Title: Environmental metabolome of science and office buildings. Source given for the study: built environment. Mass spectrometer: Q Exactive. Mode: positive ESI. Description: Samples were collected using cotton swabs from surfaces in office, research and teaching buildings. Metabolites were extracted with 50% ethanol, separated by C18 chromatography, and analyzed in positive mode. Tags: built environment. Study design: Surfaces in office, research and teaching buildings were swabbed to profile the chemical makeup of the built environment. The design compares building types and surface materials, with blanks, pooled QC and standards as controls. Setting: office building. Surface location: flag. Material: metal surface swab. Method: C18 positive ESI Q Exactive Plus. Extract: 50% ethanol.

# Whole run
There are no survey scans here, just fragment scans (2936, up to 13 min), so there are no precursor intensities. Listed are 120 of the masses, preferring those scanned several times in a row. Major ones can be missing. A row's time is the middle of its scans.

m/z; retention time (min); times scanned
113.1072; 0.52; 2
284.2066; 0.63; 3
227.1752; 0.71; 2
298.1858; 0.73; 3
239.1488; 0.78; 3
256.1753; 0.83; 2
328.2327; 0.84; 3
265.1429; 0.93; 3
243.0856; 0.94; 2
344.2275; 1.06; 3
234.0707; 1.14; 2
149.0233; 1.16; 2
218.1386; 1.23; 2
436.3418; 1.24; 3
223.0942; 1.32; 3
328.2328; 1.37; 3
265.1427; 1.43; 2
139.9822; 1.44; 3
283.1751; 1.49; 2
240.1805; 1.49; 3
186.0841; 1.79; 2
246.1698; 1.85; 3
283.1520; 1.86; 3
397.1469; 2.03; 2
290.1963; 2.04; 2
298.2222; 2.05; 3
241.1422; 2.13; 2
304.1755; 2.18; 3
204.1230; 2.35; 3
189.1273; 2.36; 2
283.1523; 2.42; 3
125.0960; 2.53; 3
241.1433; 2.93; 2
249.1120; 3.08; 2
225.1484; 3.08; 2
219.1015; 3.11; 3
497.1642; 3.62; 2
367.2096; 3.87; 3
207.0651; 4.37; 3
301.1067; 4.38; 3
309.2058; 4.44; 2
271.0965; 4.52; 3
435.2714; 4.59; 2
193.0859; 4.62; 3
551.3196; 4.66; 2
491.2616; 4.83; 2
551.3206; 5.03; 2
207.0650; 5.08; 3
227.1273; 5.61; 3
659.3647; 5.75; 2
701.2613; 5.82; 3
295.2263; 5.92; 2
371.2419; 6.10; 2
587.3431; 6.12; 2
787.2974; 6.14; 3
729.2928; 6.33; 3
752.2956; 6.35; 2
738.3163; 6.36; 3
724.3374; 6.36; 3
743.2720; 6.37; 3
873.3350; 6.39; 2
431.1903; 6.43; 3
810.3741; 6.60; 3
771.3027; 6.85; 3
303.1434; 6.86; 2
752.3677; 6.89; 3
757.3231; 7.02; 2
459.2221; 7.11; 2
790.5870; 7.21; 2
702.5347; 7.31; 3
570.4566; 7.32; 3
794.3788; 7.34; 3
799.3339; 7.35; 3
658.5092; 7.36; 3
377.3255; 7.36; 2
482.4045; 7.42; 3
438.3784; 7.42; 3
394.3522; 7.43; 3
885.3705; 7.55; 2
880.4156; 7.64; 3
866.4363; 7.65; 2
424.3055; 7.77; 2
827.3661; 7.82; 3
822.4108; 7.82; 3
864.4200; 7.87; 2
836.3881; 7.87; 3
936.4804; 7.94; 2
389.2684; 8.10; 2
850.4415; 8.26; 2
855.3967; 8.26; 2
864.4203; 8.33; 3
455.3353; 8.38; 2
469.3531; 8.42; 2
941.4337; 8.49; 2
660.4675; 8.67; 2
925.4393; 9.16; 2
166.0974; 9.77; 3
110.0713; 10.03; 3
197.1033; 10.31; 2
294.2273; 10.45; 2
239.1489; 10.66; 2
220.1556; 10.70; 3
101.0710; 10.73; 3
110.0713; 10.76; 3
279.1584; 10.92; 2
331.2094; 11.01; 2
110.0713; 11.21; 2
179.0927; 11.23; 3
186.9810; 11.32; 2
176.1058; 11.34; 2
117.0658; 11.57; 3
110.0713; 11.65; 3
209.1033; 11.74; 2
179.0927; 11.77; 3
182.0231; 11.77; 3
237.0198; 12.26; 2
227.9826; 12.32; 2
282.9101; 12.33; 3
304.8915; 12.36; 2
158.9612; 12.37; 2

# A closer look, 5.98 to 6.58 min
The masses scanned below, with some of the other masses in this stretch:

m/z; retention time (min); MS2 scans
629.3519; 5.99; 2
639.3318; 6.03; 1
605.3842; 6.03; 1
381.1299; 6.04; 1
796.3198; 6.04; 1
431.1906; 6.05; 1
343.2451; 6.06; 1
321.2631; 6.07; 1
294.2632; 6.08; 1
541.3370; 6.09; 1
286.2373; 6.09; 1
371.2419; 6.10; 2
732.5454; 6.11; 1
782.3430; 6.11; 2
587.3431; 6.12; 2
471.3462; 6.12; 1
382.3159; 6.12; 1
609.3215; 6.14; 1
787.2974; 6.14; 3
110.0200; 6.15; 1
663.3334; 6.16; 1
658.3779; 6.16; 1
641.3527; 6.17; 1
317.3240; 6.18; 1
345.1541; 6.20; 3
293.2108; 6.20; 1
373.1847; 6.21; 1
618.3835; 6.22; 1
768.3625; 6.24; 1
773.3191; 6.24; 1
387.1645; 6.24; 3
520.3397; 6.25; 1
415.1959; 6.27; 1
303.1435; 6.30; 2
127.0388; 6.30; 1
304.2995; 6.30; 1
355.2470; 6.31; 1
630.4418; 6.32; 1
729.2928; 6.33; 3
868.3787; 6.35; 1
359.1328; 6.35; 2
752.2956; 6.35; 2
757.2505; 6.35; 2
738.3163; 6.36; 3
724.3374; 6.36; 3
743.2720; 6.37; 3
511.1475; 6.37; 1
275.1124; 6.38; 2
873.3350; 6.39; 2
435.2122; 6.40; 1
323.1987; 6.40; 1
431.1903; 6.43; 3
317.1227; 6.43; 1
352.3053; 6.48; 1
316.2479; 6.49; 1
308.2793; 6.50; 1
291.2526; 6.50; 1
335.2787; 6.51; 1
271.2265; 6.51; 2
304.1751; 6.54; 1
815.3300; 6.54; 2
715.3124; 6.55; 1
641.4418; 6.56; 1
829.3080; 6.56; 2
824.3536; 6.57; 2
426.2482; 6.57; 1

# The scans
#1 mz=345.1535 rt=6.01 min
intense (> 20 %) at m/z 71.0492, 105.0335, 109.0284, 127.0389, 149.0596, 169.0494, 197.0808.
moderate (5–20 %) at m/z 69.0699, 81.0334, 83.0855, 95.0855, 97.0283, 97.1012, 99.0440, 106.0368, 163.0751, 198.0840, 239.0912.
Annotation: Best ion formula, uncertain: C16H25O8+.
Peak assignments:
m/z 239.0912 C12H15O5+ (loss of C4H10O3)
m/z 197.0808 C10H13O4+ (loss of C6H12O4)
m/z 169.0494 C8H9O4+ (loss of C8H16O4)
m/z 163.0751 C10H11O2+ (loss of C6H14O6)
m/z 149.0596 C9H9O2+ (loss of C7H16O6)
m/z 127.0389 C6H7O3+
m/z 109.0284 C6H5O2+
m/z 105.0335 C7H5O+
m/z 99.0440 C5H7O2+
m/z 97.1012 C7H13+
m/z 97.0283 C5H5O2+
m/z 95.0855 C7H11+
m/z 83.0855 C6H11+
m/z 81.0334 C5H5O+
m/z 71.0492 C4H7O+
m/z 69.0699 C5H9+

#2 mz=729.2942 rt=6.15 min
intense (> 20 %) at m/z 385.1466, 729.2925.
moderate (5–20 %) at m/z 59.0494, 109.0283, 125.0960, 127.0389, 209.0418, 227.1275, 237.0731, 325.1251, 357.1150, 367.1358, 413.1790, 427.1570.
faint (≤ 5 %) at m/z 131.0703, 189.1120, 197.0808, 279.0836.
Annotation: Ion C32H50NaO17+, likely [M+Na]+ of C32H50O17; structure open.
Peak assignments:
m/z 729.2925 C32H50NaO17+ (precursor)
m/z 427.1570 C18H28NaO10+
m/z 385.1466 C16H26NaO9+
m/z 367.1358 C16H24NaO8+
m/z 357.1150 C14H22NaO9+
m/z 325.1251 C14H22NaO7+
m/z 279.0836 C12H16NaO6+
m/z 237.0731 C10H14NaO5+
m/z 227.1275 C12H19O4+
m/z 209.0418 C8H10NaO5+
m/z 197.0808 C10H13O4+
m/z 189.1120 C9H17O4+
m/z 131.0703 C6H11O3+
m/z 127.0389 C6H7O3+
m/z 125.0960 C8H13O+
m/z 109.0283 C6H5O2+
m/z 59.0494 C3H7O+

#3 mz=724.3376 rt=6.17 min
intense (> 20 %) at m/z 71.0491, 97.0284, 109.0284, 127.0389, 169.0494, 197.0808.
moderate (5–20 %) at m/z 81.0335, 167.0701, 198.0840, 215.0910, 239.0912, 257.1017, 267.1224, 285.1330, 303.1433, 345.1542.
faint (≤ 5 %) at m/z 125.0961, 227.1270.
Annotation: Appears at about the same time as scan 2, and the two masses fit one molecule, C32H50O17, as [M+Na]+ there and [M+NH4]+ here. So this ion is probably C32H54NO17+.
Peak assignments:
m/z 345.1542 C16H25O8+
m/z 303.1433 C14H23O7+
m/z 285.1330 C14H21O6+
m/z 267.1224 C14H19O5+
m/z 257.1017 C12H17O6+
m/z 239.0912 C12H15O5+
m/z 227.1270 C12H19O4+
m/z 215.0910 C10H15O5+
m/z 197.0808 C10H13O4+
m/z 169.0494 C8H9O4+
m/z 167.0701 C9H11O3+
m/z 127.0389 C6H7O3+
m/z 125.0961 C8H13O+
m/z 109.0284 C6H5O2+
m/z 97.0284 C5H5O2+
m/z 81.0335 C5H5O+
m/z 71.0491 C4H7O+

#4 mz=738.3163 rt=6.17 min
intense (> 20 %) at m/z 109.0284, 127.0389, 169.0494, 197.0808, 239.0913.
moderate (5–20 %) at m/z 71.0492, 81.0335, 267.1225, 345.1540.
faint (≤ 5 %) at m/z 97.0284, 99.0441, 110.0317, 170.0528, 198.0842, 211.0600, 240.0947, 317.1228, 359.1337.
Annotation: Ion C32H52NO18+, likely [M+NH4]+ of C32H48O18; structure open.
Peak assignments:
m/z 345.1540 C16H25O8+
m/z 317.1228 C14H21O8+
m/z 267.1225 C14H19O5+
m/z 239.0913 C12H15O5+
m/z 197.0808 C10H13O4+
m/z 169.0494 C8H9O4+
m/z 127.0389 C6H7O3+
m/z 109.0284 C6H5O2+
m/z 81.0335 C5H5O+
m/z 71.0492 C4H7O+

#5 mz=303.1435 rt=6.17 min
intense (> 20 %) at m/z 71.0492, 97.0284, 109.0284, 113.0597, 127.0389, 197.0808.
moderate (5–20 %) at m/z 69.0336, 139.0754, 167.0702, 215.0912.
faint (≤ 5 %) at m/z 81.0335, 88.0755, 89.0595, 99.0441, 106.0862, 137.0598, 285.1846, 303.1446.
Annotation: The ion is C14H23O7+.
Peak assignments:
m/z 303.1446 C14H23O7+ (precursor)
m/z 215.0912 C10H15O5+ (loss of C4H8O2)
m/z 197.0808 C10H13O4+ (loss of C4H10O3)
m/z 167.0702 C9H11O3+ (loss of C5H12O4)
m/z 139.0754 C8H11O2+ (loss of C6H12O5)
m/z 137.0598 C8H9O2+ (loss of C6H14O5)
m/z 127.0389 C6H7O3+ (loss of C8H16O4)
m/z 113.0597 C6H9O2+ (loss of C8H14O5)
m/z 109.0284 C6H5O2+ (loss of C8H18O5)
m/z 99.0441 C5H7O2+
m/z 97.0284 C5H5O2+
m/z 81.0335 C5H5O+
m/z 71.0492 C4H7O+
m/z 69.0336 C4H5O+

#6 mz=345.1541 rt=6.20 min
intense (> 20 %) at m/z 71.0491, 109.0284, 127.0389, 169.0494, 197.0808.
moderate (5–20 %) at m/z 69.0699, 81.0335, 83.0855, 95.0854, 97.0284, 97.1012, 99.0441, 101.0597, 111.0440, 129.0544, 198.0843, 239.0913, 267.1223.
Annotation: Best ion formula, uncertain: C16H25O8+.
Peak assignments:
m/z 267.1223 C14H19O5+ (loss of C2H6O3)
m/z 239.0913 C12H15O5+ (loss of C4H10O3)
m/z 197.0808 C10H13O4+ (loss of C6H12O4)
m/z 169.0494 C8H9O4+ (loss of C8H16O4)
m/z 129.0544 C6H9O3+
m/z 127.0389 C6H7O3+
m/z 111.0440 C6H7O2+
m/z 109.0284 C6H5O2+
m/z 101.0597 C5H9O2+
m/z 99.0441 C5H7O2+
m/z 97.1012 C7H13+
m/z 97.0284 C5H5O2+
m/z 95.0854 C7H11+
m/z 83.0855 C6H11+
m/z 81.0335 C5H5O+
m/z 71.0491 C4H7O+
m/z 69.0699 C5H9+

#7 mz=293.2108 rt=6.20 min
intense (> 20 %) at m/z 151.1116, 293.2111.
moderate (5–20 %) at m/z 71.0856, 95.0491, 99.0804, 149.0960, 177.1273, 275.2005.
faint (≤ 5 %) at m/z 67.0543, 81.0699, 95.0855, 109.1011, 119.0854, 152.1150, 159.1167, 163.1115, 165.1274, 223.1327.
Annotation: The ion is C18H29O3+.
Peak assignments:
m/z 293.2111 C18H29O3+ (precursor)
m/z 275.2005 C18H27O2+ (loss of H2O)
m/z 223.1327 C13H19O3+ (loss of C5H10)
m/z 177.1273 C12H17O+ (loss of C6H12O2)
m/z 165.1274 C11H17O+ (loss of C7H12O2)
m/z 163.1115 C11H15O+ (loss of C7H14O2)
m/z 159.1167 C12H15+ (loss of C6H14O3)
m/z 151.1116 C10H15O+ (loss of C8H14O2)
m/z 149.0960 C10H13O+ (loss of C8H16O2)
m/z 119.0854 C9H11+ (loss of C9H18O3)
m/z 109.1011 C8H13+ (loss of C10H16O3)
m/z 99.0804 C6H11O+ (loss of C12H18O2)
m/z 95.0855 C7H11+ (loss of C11H18O3)
m/z 95.0491 C6H7O+ (loss of C12H22O2)
m/z 81.0699 C6H9+
m/z 71.0856 C5H11+
m/z 67.0543 C5H7+

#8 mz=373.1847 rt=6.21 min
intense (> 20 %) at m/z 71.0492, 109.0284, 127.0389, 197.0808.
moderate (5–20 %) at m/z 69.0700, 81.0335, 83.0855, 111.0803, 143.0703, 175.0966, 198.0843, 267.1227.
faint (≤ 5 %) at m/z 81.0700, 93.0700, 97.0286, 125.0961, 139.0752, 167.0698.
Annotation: Best ion formula, uncertain: C18H29O8+. Possibly formed in the source.
Peak assignments:
m/z 267.1227 C14H19O5+ (loss of C4H10O3)
m/z 197.0808 C10H13O4+ (loss of C8H16O4)
m/z 175.0966 C8H15O4+ (loss of C10H14O4)
m/z 167.0698 C9H11O3+
m/z 143.0703 C7H11O3+
m/z 139.0752 C8H11O2+
m/z 127.0389 C6H7O3+
m/z 125.0961 C8H13O+
m/z 111.0803 C7H11O+
m/z 109.0284 C6H5O2+
m/z 97.0286 C5H5O2+
m/z 93.0700 C7H9+
m/z 83.0855 C6H11+
m/z 81.0700 C6H9+
m/z 81.0335 C5H5O+
m/z 71.0492 C4H7O+
m/z 69.0700 C5H9+

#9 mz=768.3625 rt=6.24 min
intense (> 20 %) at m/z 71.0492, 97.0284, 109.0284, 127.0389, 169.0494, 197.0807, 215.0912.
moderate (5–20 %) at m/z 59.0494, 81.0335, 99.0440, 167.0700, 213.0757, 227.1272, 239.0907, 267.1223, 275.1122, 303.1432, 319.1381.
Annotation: Small ions: 169.0494 C8H9O4+, 127.0389 C6H7O3+, 109.0284 C6H5O2+, 99.0440 C5H7O2+, 97.0284 C5H5O2+, 81.0335 C5H5O+, 71.0492 C4H7O+, 59.0494 C3H7O+. No formula scored well. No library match.

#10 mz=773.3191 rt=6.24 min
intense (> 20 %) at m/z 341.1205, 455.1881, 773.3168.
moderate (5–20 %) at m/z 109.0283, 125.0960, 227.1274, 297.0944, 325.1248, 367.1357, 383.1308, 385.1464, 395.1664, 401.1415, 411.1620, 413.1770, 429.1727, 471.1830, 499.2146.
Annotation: Small ions: 125.0960 C8H13O+, 109.0283 C6H5O2+. No formula scored well. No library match.

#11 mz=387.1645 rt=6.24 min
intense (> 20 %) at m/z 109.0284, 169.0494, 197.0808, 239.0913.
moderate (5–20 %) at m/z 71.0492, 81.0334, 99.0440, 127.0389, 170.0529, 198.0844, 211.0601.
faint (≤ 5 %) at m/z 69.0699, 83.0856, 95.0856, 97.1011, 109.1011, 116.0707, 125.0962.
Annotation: Best ion formula, uncertain: C18H27O9+.
Candidates for C18H28O10 [M+H-H2O]+, with the chance of each:
4% CC(=O)OCC1OC(O)C(OC(=O)C(C)C)C(OC(=O)C(C)C)C1OC(C)=O (in silico)
3% CC(=O)OCC1OC(O)C(OC(C)=O)C(OC(=O)C(C)C)C1OC(=O)C(C)C (in silico)
3% CC(=O)OCC1OC(O)C(OC(=O)C(C)C)C(OC(C)=O)C1OC(=O)C(C)C (in silico)
90% not listed
Peak assignments:
m/z 239.0913 C12H15O5+ (loss of C6H12O4)
m/z 211.0601 C10H11O5+ (loss of C8H16O4)
m/z 197.0808 C10H13O4+ (loss of C8H14O5)
m/z 169.0494 C8H9O4+
m/z 127.0389 C6H7O3+
m/z 125.0962 C8H13O+
m/z 109.0284 C6H5O2+
m/z 99.0440 C5H7O2+
m/z 97.1011 C7H13+
m/z 81.0334 C5H5O+
m/z 71.0492 C4H7O+

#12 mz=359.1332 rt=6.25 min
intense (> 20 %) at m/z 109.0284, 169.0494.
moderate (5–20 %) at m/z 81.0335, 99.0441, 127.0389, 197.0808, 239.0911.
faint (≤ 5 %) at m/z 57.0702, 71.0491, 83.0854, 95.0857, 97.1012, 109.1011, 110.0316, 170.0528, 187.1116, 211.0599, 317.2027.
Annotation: Best ion formula, uncertain: C16H23O9+.
Peak assignments:
m/z 239.0911 C12H15O5+ (loss of C4H8O4)
m/z 211.0599 C10H11O5+ (loss of C6H12O4)
m/z 197.0808 C10H13O4+ (loss of C6H10O5)
m/z 169.0494 C8H9O4+ (loss of C8H14O5)
m/z 127.0389 C6H7O3+
m/z 109.0284 C6H5O2+
m/z 99.0441 C5H7O2+
m/z 81.0335 C5H5O+
m/z 71.0491 C4H7O+

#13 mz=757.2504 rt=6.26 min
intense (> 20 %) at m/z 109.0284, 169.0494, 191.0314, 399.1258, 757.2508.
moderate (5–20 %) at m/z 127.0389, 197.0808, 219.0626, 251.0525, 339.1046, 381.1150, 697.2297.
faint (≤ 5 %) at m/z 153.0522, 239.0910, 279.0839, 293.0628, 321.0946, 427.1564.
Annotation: [M+Na]+ of C32H46O19; a weak lead is CC(=O)OCC1OC(OC2OC(COC(=O)C(C)C)C(OC(C)=O)C(OC(C)=O)C2OC(C)=O)C(OC(=O)C(C)C)C(OC(C)=O)C1OC(C)=O or something close to it.
Peak assignments:
m/z 757.2508 C32H46NaO19+ (precursor)
m/z 697.2297 C30H42NaO17+ (loss of C2H4O2)
m/z 427.1564 C18H28NaO10+
m/z 399.1258 C16H24NaO10+
m/z 381.1150 C16H22NaO9+
m/z 339.1046 C14H20NaO8+
m/z 321.0946 C14H18NaO7+
m/z 293.0628 C12H14NaO7+
m/z 279.0839 C12H16NaO6+
m/z 251.0525 C10H12NaO6+
m/z 239.0910 C12H15O5+
m/z 219.0626 C10H12NaO4+
m/z 197.0808 C10H13O4+
m/z 191.0314 C8H8NaO4+
m/z 169.0494 C8H9O4+
m/z 153.0522 C6H10NaO3+
m/z 127.0389 C6H7O3+
m/z 109.0284 C6H5O2+

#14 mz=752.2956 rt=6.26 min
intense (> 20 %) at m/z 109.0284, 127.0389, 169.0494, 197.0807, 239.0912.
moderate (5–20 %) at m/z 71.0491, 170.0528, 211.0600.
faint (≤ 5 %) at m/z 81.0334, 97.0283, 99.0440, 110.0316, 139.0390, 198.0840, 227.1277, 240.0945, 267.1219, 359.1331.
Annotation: Elutes with scan 13, and together they fit one molecule, C32H46O19, as [M+Na]+ there and [M+NH4]+ here. That would make the ion C32H50NO19+.
Candidates for C32H46O19 [M+NH4]+, with the chance of each:
10% CC(=O)OCC1OC(OC2(COC(C)=O)OC(COC(C)=O)C(OC(C)=O)C2OC(=O)C(C)C)C(OC(=O)C(C)C)C(OC(C)=O)C1OC(C)=O
6% CC(=O)OC1C(COC(=O)C(C)C)OC(OC2OC(COC(=O)C(C)C)C(OC(C)=O)C(OC(C)=O)C2OC(C)=O)C(OC(C)=O)C1OC(C)=O
84% not listed
Peak assignments:
m/z 359.1331 C16H23O9+
m/z 239.0912 C12H15O5+
m/z 211.0600 C10H11O5+
m/z 197.0807 C10H13O4+
m/z 169.0494 C8H9O4+
m/z 127.0389 C6H7O3+
m/z 109.0284 C6H5O2+
m/z 81.0334 C5H5O+
m/z 71.0491 C4H7O+

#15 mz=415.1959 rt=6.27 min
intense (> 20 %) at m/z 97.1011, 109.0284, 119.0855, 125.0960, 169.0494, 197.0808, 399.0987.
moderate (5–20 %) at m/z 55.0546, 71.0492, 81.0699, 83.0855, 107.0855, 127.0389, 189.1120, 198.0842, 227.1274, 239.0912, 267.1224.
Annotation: Best ion formula, uncertain: C20H31O9+.
Peak assignments:
m/z 267.1224 C14H19O5+ (loss of C6H12O4)
m/z 239.0912 C12H15O5+ (loss of C8H16O4)
m/z 227.1274 C12H19O4+ (loss of C8H12O5)
m/z 197.0808 C10H13O4+
m/z 189.1120 C9H17O4+
m/z 169.0494 C8H9O4+
m/z 127.0389 C6H7O3+
m/z 125.0960 C8H13O+
m/z 119.0855 C9H11+
m/z 109.0284 C6H5O2+
m/z 107.0855 C8H11+
m/z 97.1011 C7H13+
m/z 83.0855 C6H11+
m/z 81.0699 C6H9+
m/z 71.0492 C4H7O+
m/z 55.0546 C4H7+

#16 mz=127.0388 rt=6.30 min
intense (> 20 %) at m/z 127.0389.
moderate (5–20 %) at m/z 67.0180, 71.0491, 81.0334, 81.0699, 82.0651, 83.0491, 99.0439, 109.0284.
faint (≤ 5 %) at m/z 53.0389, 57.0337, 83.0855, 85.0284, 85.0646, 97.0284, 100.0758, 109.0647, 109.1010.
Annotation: The ion is C6H7O3+.
Peak assignments:
m/z 127.0389 C6H7O3+ (precursor)
m/z 109.0284 C6H5O2+ (loss of H2O)
m/z 99.0439 C5H7O2+ (loss of CO)
m/z 97.0284 C5H5O2+ (loss of CH2O)
m/z 85.0284 C4H5O2+ (loss of C2H2O)
m/z 83.0491 C5H7O+ (loss of CO2)
m/z 81.0334 C5H5O+ (loss of CH2O2)
m/z 71.0491 C4H7O+ (loss of C2O2)
m/z 67.0180 C4H3O+ (loss of C2H4O2)
m/z 57.0337 C3H5O+ (loss of C3H2O2)
m/z 53.0389 C4H5+ (loss of C2H2O3)

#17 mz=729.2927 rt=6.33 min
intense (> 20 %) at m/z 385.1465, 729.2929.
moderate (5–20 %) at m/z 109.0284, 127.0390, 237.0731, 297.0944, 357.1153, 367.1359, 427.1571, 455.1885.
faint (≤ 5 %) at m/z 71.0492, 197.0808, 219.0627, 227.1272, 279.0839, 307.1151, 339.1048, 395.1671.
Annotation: Ion C32H50NaO17+, likely [M+Na]+ of C32H50O17; structure open.
Peak assignments:
m/z 729.2929 C32H50NaO17+ (precursor)
m/z 455.1885 C20H32NaO10+
m/z 427.1571 C18H28NaO10+
m/z 395.1671 C18H28NaO8+
m/z 385.1465 C16H26NaO9+
m/z 367.1359 C16H24NaO8+
m/z 357.1153 C14H22NaO9+
m/z 339.1048 C14H20NaO8+
m/z 307.1151 C14H20NaO6+
m/z 297.0944 C12H18NaO7+
m/z 279.0839 C12H16NaO6+
m/z 237.0731 C10H14NaO5+
m/z 227.1272 C12H19O4+
m/z 219.0627 C10H12NaO4+
m/z 197.0808 C10H13O4+
m/z 127.0390 C6H7O3+
m/z 109.0284 C6H5O2+
m/z 71.0492 C4H7O+

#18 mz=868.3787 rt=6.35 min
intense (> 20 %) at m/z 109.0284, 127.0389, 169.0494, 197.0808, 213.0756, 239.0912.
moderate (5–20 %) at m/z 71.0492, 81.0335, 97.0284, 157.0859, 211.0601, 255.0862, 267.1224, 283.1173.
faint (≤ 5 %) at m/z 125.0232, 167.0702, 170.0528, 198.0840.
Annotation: Ion C38H62NO21+, likely [M+NH4]+ of C38H58O21; structure open. Another ion of the same compound would help confirm this.
Peak assignments:
m/z 283.1173 C14H19O6+
m/z 267.1224 C14H19O5+
m/z 255.0862 C12H15O6+
m/z 239.0912 C12H15O5+
m/z 213.0756 C10H13O5+
m/z 211.0601 C10H11O5+
m/z 197.0808 C10H13O4+
m/z 169.0494 C8H9O4+
m/z 167.0702 C9H11O3+
m/z 157.0859 C8H13O3+
m/z 127.0389 C6H7O3+
m/z 109.0284 C6H5O2+
m/z 97.0284 C5H5O2+
m/z 81.0335 C5H5O+
m/z 71.0492 C4H7O+

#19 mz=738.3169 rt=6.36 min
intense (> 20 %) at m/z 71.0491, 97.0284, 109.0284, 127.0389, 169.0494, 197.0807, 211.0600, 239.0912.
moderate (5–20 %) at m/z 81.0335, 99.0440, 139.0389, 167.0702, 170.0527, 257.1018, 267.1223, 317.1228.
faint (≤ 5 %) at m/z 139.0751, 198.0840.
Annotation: Ion C32H52NO18+, likely [M+NH4]+ of C32H48O18; structure open.
Peak assignments:
m/z 317.1228 C14H21O8+
m/z 267.1223 C14H19O5+
m/z 257.1018 C12H17O6+
m/z 239.0912 C12H15O5+
m/z 211.0600 C10H11O5+
m/z 197.0807 C10H13O4+
m/z 169.0494 C8H9O4+
m/z 167.0702 C9H11O3+
m/z 139.0389 C7H7O3+
m/z 127.0389 C6H7O3+
m/z 109.0284 C6H5O2+
m/z 99.0440 C5H7O2+
m/z 97.0284 C5H5O2+
m/z 81.0335 C5H5O+
m/z 71.0491 C4H7O+

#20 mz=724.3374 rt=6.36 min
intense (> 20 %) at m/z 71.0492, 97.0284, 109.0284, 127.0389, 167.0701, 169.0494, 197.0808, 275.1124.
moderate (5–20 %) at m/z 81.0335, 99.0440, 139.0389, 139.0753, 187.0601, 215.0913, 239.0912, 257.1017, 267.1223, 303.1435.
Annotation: This mass peaks at the same time as that of scan 2, and the two masses fit one molecule, C32H50O17, as [M+Na]+ there and [M+NH4]+ here. The ion is then C32H54NO17+.
Peak assignments:
m/z 303.1435 C14H23O7+
m/z 275.1124 C12H19O7+
m/z 267.1223 C14H19O5+
m/z 257.1017 C12H17O6+
m/z 239.0912 C12H15O5+
m/z 215.0913 C10H15O5+
m/z 197.0808 C10H13O4+
m/z 187.0601 C8H11O5+
m/z 169.0494 C8H9O4+
m/z 167.0701 C9H11O3+
m/z 139.0753 C8H11O2+
m/z 139.0389 C7H7O3+
m/z 127.0389 C6H7O3+
m/z 109.0284 C6H5O2+
m/z 99.0440 C5H7O2+
m/z 97.0284 C5H5O2+
m/z 81.0335 C5H5O+
m/z 71.0492 C4H7O+

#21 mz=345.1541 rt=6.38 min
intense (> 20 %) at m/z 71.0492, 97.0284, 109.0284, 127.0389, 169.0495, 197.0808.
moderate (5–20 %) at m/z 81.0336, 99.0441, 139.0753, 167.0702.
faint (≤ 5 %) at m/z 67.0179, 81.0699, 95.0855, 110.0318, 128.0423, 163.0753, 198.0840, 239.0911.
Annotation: Best ion formula, uncertain: C16H25O8+.
Peak assignments:
m/z 197.0808 C10H13O4+ (loss of C6H12O4)
m/z 169.0495 C8H9O4+ (loss of C8H16O4)
m/z 167.0702 C9H11O3+ (loss of C7H14O5)
m/z 139.0753 C8H11O2+
m/z 127.0389 C6H7O3+
m/z 109.0284 C6H5O2+
m/z 99.0441 C5H7O2+
m/z 97.0284 C5H5O2+
m/z 81.0336 C5H5O+
m/z 71.0492 C4H7O+
m/z 67.0179 C4H3O+

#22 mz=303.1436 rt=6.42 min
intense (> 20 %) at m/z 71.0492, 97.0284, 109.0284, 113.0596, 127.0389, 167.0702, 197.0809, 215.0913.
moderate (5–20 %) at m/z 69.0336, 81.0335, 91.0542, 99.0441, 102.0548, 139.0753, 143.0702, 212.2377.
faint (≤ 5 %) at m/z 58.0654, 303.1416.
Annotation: The ion is C14H23O7+.
Peak assignments:
m/z 303.1416 C14H23O7+ (precursor)
m/z 215.0913 C10H15O5+ (loss of C4H8O2)
m/z 197.0809 C10H13O4+ (loss of C4H10O3)
m/z 167.0702 C9H11O3+ (loss of C5H12O4)
m/z 143.0702 C7H11O3+ (loss of C7H12O4)
m/z 139.0753 C8H11O2+ (loss of C6H12O5)
m/z 127.0389 C6H7O3+ (loss of C8H16O4)
m/z 113.0596 C6H9O2+ (loss of C8H14O5)
m/z 109.0284 C6H5O2+ (loss of C8H18O5)
m/z 99.0441 C5H7O2+
m/z 97.0284 C5H5O2+
m/z 91.0542 C7H7+
m/z 81.0335 C5H5O+
m/z 71.0492 C4H7O+
m/z 69.0336 C4H5O+

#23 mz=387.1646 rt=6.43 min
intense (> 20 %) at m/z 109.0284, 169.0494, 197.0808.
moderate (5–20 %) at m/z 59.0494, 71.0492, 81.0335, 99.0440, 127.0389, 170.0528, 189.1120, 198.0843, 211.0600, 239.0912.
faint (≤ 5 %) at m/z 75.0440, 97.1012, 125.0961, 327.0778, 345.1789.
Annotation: Best ion formula, uncertain: C18H27O9+.
Candidates for C18H28O10 [M+H-H2O]+, with the chance of each:
4% CC(=O)OCC1OC(O)C(OC(=O)C(C)C)C(OC(=O)C(C)C)C1OC(C)=O (in silico)
3% CC(=O)OCC1OC(O)C(OC(C)=O)C(OC(=O)C(C)C)C1OC(=O)C(C)C (in silico)
3% CC(=O)OCC1OC(O)C(OC(=O)C(C)C)C(OC(C)=O)C1OC(=O)C(C)C (in silico)
90% not listed
Peak assignments:
m/z 239.0912 C12H15O5+ (loss of C6H12O4)
m/z 211.0600 C10H11O5+ (loss of C8H16O4)
m/z 197.0808 C10H13O4+ (loss of C8H14O5)
m/z 189.1120 C9H17O4+ (loss of C9H10O5)
m/z 169.0494 C8H9O4+
m/z 127.0389 C6H7O3+
m/z 125.0961 C8H13O+
m/z 109.0284 C6H5O2+
m/z 99.0440 C5H7O2+
m/z 81.0335 C5H5O+
m/z 71.0492 C4H7O+
m/z 59.0494 C3H7O+

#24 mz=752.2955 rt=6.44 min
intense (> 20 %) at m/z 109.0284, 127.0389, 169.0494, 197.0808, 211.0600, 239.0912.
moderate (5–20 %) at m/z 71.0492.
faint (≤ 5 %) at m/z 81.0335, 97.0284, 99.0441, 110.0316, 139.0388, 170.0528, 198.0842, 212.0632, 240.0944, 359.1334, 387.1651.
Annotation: Appears at about the same time as scan 13, and together they fit one molecule, C32H46O19, as [M+Na]+ there and [M+NH4]+ here. The ion is then C32H50NO19+.
Candidates for C32H46O19 [M+NH4]+, with the chance of each:
10% CC(=O)OCC1OC(OC2(COC(C)=O)OC(COC(C)=O)C(OC(C)=O)C2OC(=O)C(C)C)C(OC(=O)C(C)C)C(OC(C)=O)C1OC(C)=O
6% CC(=O)OC1C(COC(=O)C(C)C)OC(OC2OC(COC(=O)C(C)C)C(OC(C)=O)C(OC(C)=O)C2OC(C)=O)C(OC(C)=O)C1OC(C)=O
84% not listed
Peak assignments:
m/z 239.0912 C12H15O5+
m/z 211.0600 C10H11O5+
m/z 197.0808 C10H13O4+
m/z 169.0494 C8H9O4+
m/z 127.0389 C6H7O3+
m/z 109.0284 C6H5O2+
m/z 97.0284 C5H5O2+
m/z 81.0335 C5H5O+
m/z 71.0492 C4H7O+

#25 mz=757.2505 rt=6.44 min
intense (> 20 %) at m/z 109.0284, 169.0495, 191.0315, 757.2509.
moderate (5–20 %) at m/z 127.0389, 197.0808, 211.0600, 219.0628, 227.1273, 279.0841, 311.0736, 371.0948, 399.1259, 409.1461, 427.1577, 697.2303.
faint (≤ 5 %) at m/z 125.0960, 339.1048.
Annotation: [M+Na]+ of C32H46O19; a weak lead is CC(=O)OCC1OC(OC2OC(COC(=O)C(C)C)C(OC(C)=O)C(OC(C)=O)C2OC(C)=O)C(OC(=O)C(C)C)C(OC(C)=O)C1OC(C)=O or something close to it.
Peak assignments:
m/z 757.2509 C32H46NaO19+ (precursor)
m/z 697.2303 C30H42NaO17+ (loss of C2H4O2)
m/z 427.1577 C18H28NaO10+
m/z 409.1461 C18H26NaO9+
m/z 399.1259 C16H24NaO10+
m/z 371.0948 C14H20NaO10+
m/z 339.1048 C14H20NaO8+
m/z 311.0736 C12H16NaO8+
m/z 279.0841 C12H16NaO6+
m/z 227.1273 C12H19O4+
m/z 219.0628 C10H12NaO4+
m/z 211.0600 C10H11O5+
m/z 197.0808 C10H13O4+
m/z 191.0315 C8H8NaO4+
m/z 169.0495 C8H9O4+
m/z 127.0389 C6H7O3+
m/z 125.0960 C8H13O+
m/z 109.0284 C6H5O2+

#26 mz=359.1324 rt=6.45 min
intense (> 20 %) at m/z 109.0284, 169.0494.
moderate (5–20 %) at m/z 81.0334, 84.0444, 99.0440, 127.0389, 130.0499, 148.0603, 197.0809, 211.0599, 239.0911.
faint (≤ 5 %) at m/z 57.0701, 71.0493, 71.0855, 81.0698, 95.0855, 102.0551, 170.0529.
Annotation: Best ion formula, uncertain: C16H23O9+.
Peak assignments:
m/z 239.0911 C12H15O5+ (loss of C4H8O4)
m/z 211.0599 C10H11O5+ (loss of C6H12O4)
m/z 197.0809 C10H13O4+ (loss of C6H10O5)
m/z 169.0494 C8H9O4+ (loss of C8H14O5)
m/z 127.0389 C6H7O3+
m/z 109.0284 C6H5O2+
m/z 99.0440 C5H7O2+
m/z 95.0855 C7H11+
m/z 81.0334 C5H5O+

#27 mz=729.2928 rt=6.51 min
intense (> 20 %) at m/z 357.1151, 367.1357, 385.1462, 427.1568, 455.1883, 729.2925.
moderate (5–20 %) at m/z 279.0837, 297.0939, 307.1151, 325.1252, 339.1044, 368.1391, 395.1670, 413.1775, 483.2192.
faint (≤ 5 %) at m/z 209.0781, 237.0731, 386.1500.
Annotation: Ion C32H50NaO17+, likely [M+Na]+ of C32H50O17; structure open.
Peak assignments:
m/z 729.2925 C32H50NaO17+ (precursor)
m/z 483.2192 C22H36NaO10+
m/z 455.1883 C20H32NaO10+
m/z 427.1568 C18H28NaO10+
m/z 413.1775 C18H30NaO9+
m/z 395.1670 C18H28NaO8+
m/z 385.1462 C16H26NaO9+
m/z 367.1357 C16H24NaO8+
m/z 357.1151 C14H22NaO9+
m/z 339.1044 C14H20NaO8+
m/z 325.1252 C14H22NaO7+
m/z 307.1151 C14H20NaO6+
m/z 297.0939 C12H18NaO7+
m/z 279.0837 C12H16NaO6+
m/z 237.0731 C10H14NaO5+
m/z 209.0781 C9H14NaO4+

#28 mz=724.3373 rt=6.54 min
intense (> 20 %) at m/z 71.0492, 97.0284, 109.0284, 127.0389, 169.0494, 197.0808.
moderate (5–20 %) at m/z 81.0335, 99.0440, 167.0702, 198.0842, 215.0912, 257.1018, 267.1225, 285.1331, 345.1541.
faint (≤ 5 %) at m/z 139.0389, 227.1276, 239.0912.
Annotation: This mass peaks at the same time as that of scan 2, and the two masses fit one molecule, C32H50O17, as [M+Na]+ there and [M+NH4]+ here. So this ion is probably C32H54NO17+.
Peak assignments:
m/z 345.1541 C16H25O8+
m/z 285.1331 C14H21O6+
m/z 267.1225 C14H19O5+
m/z 257.1018 C12H17O6+
m/z 239.0912 C12H15O5+
m/z 227.1276 C12H19O4+
m/z 215.0912 C10H15O5+
m/z 197.0808 C10H13O4+
m/z 169.0494 C8H9O4+
m/z 167.0702 C9H11O3+
m/z 139.0389 C7H7O3+
m/z 127.0389 C6H7O3+
m/z 109.0284 C6H5O2+
m/z 99.0440 C5H7O2+
m/z 97.0284 C5H5O2+
m/z 81.0335 C5H5O+
m/z 71.0492 C4H7O+

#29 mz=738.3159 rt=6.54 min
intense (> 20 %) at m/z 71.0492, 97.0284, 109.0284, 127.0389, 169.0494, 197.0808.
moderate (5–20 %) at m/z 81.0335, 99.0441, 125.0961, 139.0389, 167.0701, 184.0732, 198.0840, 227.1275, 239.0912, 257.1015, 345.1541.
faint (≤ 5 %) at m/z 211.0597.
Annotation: Ion C32H52NO18+, likely [M+NH4]+ of C32H48O18; structure open.
Peak assignments:
m/z 345.1541 C16H25O8+
m/z 257.1015 C12H17O6+
m/z 239.0912 C12H15O5+
m/z 227.1275 C12H19O4+
m/z 211.0597 C10H11O5+
m/z 197.0808 C10H13O4+
m/z 169.0494 C8H9O4+
m/z 167.0701 C9H11O3+
m/z 139.0389 C7H7O3+
m/z 127.0389 C6H7O3+
m/z 125.0961 C8H13O+
m/z 109.0284 C6H5O2+
m/z 99.0441 C5H7O2+
m/z 97.0284 C5H5O2+
m/z 81.0335 C5H5O+
m/z 71.0492 C4H7O+

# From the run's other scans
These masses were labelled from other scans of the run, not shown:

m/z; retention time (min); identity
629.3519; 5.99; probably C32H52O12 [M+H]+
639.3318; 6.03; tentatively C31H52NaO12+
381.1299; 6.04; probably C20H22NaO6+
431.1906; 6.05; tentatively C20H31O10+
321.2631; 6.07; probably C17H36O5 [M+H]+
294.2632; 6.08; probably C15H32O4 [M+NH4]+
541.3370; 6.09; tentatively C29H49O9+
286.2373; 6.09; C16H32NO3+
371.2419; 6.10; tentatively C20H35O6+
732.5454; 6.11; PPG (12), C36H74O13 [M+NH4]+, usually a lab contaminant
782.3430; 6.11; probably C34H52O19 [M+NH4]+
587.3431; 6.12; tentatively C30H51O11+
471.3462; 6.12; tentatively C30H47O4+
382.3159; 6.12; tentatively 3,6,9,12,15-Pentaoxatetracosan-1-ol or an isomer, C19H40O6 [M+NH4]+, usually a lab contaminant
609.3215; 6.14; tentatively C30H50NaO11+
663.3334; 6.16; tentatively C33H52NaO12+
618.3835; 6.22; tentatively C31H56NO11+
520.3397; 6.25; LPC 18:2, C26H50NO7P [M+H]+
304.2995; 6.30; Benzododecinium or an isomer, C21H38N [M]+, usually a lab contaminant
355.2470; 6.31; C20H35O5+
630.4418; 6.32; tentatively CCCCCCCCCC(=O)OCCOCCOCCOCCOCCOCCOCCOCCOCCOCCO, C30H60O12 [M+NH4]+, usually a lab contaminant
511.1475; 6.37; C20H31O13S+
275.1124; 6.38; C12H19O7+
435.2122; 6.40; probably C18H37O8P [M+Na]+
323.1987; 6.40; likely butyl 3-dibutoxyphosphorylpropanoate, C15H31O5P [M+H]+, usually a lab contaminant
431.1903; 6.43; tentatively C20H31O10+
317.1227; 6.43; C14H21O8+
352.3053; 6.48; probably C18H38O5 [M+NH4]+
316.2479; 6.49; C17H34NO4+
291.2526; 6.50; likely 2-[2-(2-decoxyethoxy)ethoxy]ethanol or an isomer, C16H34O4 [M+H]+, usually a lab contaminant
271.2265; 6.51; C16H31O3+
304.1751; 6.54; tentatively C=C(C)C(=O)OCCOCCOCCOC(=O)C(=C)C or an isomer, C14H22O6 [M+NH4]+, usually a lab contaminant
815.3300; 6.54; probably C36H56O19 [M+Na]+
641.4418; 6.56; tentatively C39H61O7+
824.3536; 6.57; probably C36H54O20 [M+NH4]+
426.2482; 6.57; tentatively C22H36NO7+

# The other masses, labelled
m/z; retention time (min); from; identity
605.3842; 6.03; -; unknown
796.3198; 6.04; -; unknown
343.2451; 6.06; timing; probably [M+Na]+ of the molecule that gives 321.2631 (C17H36O5)
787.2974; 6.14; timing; probably [M+Na]+ of the molecule that gives 782.3430 (C34H52O19)
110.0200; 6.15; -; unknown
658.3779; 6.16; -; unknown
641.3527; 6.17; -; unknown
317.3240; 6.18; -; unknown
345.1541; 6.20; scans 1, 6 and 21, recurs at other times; tentatively C16H25O8+ (perhaps background, or a peak's tail)
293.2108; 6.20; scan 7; C18H29O3+
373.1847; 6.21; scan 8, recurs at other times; tentatively C18H29O8+ (perhaps background, or a peak's tail)
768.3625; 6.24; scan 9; unknown
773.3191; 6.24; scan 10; unknown
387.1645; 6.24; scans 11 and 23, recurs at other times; tentatively C18H27O9+ (perhaps background, or a peak's tail)
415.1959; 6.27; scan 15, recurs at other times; tentatively C20H31O9+ (perhaps background, or a peak's tail)
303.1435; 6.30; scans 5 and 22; C14H23O7+
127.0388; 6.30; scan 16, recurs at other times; C6H7O3+ (perhaps background, or a peak's tail)
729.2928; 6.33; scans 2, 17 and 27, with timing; probably [M+Na]+ of the molecule that gives 724.3374 (C32H50O17)
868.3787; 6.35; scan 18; probably C38H58O21 [M+NH4]+
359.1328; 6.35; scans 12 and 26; tentatively C16H23O9+
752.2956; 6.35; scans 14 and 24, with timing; probably [M+NH4]+ of the molecule that gives 757.2505 (C32H46O19)
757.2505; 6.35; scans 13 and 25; tentatively CC(=O)OCC1OC(OC2OC(COC(=O)C(C)C)C(OC(C)=O)C(OC(C)=O)C2OC(C)=O)C(OC(=O)C(C)C)C(OC(C)=O)C1OC(C)=O or an isomer, C32H46O19 [M+Na]+
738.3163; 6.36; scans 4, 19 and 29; probably C32H48O18 [M+NH4]+
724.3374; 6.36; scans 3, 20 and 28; probably C32H50O17 [M+NH4]+
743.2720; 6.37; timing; probably [M+Na]+ of the molecule that gives 738.3163 (C32H48O18)
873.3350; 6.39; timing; probably [M+Na]+ of the molecule that gives 868.3787 (C38H58O21)
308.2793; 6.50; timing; probably [M+NH4]+ of the molecule that gives 291.2526 (likely 2-[2-(2-decoxyethoxy)ethoxy]ethanol or an isomer), usually a lab contaminant
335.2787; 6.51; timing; probably [M+H]+ of the molecule that gives 352.3053 (C18H38O5)
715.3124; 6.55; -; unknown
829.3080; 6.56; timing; probably [M+Na]+ of the molecule that gives 824.3536 (C36H54O20)

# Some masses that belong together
- At 6.07 min, 2 masses probably come from one molecule, C17H36O5: 321.2631 [M+H]+ and 343.2451 [M+Na]+.
- At 6.11 min, 2 masses probably come from one molecule, C34H52O19: 782.3430 [M+NH4]+ and 787.2974 [M+Na]+.
- At 6.35 min, 2 masses probably come from one molecule, C38H58O21: 868.3787 [M+NH4]+ and 873.3350 [M+Na]+.
- At 6.35 min, 2 masses probably come from one molecule, tentatively CC(=O)OCC1OC(OC2OC(COC(=O)C(C)C)C(OC(C)=O)C(OC(C)=O)C2OC(C)=O)C(OC(=O)C(C)C)C(OC(C)=O)C1OC(C)=O or an isomer (C32H46O19): 757.2505 [M+Na]+ and 752.2956 [M+NH4]+.
- At 6.36 min, 2 masses probably come from one molecule, C32H48O18: 738.3163 [M+NH4]+ and 743.2720 [M+Na]+.
- At 6.36 min, 2 masses probably come from one molecule, C32H50O17: 724.3374 [M+NH4]+ and 729.2928 [M+Na]+.
- At 6.48 min, 2 masses probably come from one molecule, C18H38O5: 352.3053 [M+NH4]+ and 335.2787 [M+H]+.
- At 6.50 min, 2 masses probably come from one molecule, likely 2-[2-(2-decoxyethoxy)ethoxy]ethanol or an isomer (C16H34O4), usually a lab contaminant: 291.2526 [M+H]+ and 308.2793 [M+NH4]+.
- At 6.57 min, 2 masses probably come from one molecule, C36H54O20: 824.3536 [M+NH4]+ and 829.3080 [M+Na]+.